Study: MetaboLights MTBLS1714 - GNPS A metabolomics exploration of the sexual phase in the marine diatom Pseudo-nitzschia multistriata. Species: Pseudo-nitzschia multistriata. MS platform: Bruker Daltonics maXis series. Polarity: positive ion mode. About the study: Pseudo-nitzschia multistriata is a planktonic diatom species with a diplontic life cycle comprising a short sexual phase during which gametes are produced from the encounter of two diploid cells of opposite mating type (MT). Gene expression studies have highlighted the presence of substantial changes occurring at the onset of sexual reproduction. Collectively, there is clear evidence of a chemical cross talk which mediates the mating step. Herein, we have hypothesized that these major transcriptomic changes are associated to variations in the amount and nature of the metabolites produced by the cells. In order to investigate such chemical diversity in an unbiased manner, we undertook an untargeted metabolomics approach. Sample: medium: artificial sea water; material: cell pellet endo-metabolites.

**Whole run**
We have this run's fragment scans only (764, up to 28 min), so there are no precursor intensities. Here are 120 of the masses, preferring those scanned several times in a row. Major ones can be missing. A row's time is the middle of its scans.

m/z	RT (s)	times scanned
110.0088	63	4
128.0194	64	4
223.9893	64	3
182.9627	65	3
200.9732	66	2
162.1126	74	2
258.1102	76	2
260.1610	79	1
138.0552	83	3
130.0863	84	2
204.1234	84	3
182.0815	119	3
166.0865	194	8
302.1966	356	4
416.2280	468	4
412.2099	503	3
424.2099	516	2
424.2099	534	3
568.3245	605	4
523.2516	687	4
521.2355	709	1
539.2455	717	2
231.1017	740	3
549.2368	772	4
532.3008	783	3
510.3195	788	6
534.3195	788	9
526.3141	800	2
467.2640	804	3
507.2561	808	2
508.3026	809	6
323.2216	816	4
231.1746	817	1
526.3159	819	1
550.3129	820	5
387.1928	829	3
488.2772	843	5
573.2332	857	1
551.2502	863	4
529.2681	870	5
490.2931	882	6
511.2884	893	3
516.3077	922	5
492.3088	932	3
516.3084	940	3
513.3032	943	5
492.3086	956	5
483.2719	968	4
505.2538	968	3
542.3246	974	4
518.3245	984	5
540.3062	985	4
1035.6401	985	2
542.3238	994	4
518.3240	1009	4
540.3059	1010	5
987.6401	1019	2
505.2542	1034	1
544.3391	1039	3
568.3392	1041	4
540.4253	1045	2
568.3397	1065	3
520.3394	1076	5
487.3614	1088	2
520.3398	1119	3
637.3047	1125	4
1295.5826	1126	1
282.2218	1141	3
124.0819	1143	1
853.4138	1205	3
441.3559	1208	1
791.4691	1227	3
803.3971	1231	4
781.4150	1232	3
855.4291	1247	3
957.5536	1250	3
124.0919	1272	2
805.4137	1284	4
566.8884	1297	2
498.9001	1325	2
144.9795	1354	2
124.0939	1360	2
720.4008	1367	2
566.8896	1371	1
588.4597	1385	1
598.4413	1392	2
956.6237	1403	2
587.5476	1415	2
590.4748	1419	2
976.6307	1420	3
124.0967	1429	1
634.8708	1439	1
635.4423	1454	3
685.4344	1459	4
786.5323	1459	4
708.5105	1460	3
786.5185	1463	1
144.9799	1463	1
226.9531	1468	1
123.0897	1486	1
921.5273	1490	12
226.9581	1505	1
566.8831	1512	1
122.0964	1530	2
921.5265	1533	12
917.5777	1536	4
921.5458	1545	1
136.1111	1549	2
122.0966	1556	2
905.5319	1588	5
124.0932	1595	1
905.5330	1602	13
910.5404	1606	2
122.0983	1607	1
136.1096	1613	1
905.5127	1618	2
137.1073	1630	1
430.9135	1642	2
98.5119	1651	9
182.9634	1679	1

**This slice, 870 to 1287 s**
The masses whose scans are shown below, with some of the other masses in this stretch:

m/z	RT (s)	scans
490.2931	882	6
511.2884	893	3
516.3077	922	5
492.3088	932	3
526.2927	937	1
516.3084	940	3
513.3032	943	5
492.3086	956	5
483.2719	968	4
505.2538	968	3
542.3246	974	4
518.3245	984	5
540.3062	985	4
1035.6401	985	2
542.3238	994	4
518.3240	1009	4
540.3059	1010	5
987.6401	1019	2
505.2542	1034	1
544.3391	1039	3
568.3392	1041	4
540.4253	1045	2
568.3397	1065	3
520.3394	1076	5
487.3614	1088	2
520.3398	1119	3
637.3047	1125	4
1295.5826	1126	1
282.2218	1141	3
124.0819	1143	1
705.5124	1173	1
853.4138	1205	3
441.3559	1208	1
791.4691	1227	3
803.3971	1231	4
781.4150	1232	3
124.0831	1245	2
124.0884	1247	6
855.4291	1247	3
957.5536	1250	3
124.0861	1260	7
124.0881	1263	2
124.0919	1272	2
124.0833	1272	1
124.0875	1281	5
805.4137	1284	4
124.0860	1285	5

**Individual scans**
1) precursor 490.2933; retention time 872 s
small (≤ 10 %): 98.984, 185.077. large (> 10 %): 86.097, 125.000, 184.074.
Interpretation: Assigned product ions: 184.074 C5H15NO4P+, 125.000 C2H6O4P+, 86.097 C5H12N+. The ion is C24H45NO7P+.

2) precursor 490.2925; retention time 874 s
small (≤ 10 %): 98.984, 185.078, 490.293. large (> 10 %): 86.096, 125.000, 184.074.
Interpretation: Fragments: 184.074 C5H15NO4P+, 125.000 C2H6O4P+. The ion is C24H45NO7P+.

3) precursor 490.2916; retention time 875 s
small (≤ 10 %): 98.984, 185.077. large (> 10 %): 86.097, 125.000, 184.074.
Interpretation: Assigned product ions: 184.074 C5H15NO4P+, 125.000 C2H6O4P+, 98.984 H4O4P+, 86.097 C5H12N+. The ion is C24H45NO7P+.

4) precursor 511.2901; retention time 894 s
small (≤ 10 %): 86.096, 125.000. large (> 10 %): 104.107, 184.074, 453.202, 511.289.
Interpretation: Low-mass fragments fit 104.107 C5H14NO+, 86.096 C5H12N+. Often a marker: 104.107 (choline); isomers are possible.

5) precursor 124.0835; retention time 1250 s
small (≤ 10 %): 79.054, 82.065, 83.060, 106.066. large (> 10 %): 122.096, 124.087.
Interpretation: Not annotated.

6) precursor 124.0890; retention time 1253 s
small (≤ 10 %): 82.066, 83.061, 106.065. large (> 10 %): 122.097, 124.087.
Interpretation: Peaks explained: 83.061 C4H7N2+, 82.066 C5H8N+. Tentative composition C6H10N3+.

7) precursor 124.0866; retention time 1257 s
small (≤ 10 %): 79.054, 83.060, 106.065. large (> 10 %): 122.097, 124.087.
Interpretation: Tentative composition C6H10N3+.

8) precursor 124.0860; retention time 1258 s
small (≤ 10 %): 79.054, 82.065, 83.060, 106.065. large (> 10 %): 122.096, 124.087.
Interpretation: Ion C6H10N3+, likely [M+H]+ of C6H9N3; structure open.

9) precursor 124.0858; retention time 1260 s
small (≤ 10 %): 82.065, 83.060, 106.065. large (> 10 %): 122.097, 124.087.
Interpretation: Ion C6H10N3+, likely [M+H]+ of C6H9N3; structure open.

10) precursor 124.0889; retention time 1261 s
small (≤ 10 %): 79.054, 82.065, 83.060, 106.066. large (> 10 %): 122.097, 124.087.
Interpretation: Low-mass fragments fit 79.054 C6H7+.

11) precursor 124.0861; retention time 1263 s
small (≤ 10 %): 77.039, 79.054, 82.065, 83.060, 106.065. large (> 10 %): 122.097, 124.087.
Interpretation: Tentative composition C6H10N3+. This scan alone may not settle the call.

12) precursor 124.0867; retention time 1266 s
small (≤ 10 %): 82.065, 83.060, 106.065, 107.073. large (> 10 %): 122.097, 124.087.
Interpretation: Tentative composition C6H10N3+. This scan alone may not settle the call.

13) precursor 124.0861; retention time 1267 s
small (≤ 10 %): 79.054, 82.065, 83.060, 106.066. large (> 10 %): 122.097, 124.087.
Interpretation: Ion C6H10N3+, likely [M+H]+ of C6H9N3; structure open.

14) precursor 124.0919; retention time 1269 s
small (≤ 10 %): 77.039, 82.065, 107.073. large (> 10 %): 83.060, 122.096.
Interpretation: Unassigned.

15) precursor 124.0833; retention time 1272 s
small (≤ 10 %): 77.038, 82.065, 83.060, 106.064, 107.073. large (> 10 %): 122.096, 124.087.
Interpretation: Unknown.

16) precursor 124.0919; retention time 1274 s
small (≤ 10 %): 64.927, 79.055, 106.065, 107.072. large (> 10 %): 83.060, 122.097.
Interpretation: Unknown.

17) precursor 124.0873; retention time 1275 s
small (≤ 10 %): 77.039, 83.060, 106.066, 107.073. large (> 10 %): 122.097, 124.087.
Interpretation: Tentative composition C6H10N3+.

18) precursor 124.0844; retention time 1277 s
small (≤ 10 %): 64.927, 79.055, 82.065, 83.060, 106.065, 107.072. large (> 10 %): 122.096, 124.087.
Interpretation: No confident match or formula.

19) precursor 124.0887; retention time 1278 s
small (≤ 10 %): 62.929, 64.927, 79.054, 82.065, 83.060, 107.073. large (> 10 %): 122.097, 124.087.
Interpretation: Low-mass fragments fit 82.065 C5H8N+, 79.054 C6H7+.

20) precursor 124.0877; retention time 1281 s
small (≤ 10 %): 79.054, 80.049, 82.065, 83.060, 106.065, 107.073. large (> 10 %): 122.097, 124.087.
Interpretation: Tentative composition C6H10N3+.

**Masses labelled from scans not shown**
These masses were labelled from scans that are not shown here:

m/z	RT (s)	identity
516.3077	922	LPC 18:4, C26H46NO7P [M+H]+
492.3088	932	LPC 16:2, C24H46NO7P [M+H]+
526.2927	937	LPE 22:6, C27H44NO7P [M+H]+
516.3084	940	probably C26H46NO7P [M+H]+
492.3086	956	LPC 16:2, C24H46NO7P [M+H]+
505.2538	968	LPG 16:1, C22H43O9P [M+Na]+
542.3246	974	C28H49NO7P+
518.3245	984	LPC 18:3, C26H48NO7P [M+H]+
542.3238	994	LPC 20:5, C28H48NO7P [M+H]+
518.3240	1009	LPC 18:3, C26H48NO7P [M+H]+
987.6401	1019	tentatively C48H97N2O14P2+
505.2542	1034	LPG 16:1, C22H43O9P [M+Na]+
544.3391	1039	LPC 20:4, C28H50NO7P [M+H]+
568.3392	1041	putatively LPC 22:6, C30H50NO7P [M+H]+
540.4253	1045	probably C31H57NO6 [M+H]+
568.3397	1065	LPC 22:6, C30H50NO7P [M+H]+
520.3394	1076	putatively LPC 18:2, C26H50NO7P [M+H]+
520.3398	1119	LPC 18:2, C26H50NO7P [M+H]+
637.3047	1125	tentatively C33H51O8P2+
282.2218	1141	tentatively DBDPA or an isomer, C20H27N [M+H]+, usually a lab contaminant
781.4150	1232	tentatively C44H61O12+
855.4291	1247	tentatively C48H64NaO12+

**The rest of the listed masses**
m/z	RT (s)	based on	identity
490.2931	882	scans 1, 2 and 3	C24H45NO7P+
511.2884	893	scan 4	unknown
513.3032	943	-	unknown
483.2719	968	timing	probably [M+H]+ of the molecule that gives 505.2538 (LPG 16:1)
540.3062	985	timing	probably [M+Na]+ of the molecule that gives 518.3245 (LPC 18:3)
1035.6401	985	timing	probably [2M+H]+ of the molecule that gives 518.3245 (LPC 18:3)
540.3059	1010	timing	probably [M+Na]+ of the molecule that gives 518.3240 (LPC 18:3)
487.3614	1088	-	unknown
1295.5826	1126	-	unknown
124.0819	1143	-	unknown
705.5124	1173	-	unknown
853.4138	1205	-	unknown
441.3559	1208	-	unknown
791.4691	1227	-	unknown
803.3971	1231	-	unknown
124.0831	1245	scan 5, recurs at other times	unknown (perhaps background, or a peak's tail)
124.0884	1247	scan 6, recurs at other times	tentatively C6H10N3+ (perhaps background, or a peak's tail)
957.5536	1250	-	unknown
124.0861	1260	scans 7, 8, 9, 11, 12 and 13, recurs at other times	probably C6H9N3 [M+H]+ (perhaps background, or a peak's tail)
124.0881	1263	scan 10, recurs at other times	unknown (perhaps background, or a peak's tail)
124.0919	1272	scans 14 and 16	unknown
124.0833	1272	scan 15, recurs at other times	unknown (perhaps background, or a peak's tail)
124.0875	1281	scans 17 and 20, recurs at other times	tentatively C6H10N3+ (perhaps background, or a peak's tail)
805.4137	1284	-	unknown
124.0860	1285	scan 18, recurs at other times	unknown (perhaps background, or a peak's tail)

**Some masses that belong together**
- At 968 s, 2 masses probably come from one molecule, LPG 16:1 (C22H43O9P): 505.2538 [M+Na]+ and 483.2719 [M+H]+.
- At 984 s, 3 masses probably come from one molecule, LPC 18:3 (C26H48NO7P): 518.3245 [M+H]+, 540.3062 [M+Na]+ and 1035.6401 [2M+H]+.
- At 1009 s, 2 masses probably come from one molecule, LPC 18:3 (C26H48NO7P): 518.3240 [M+H]+ and 540.3059 [M+Na]+.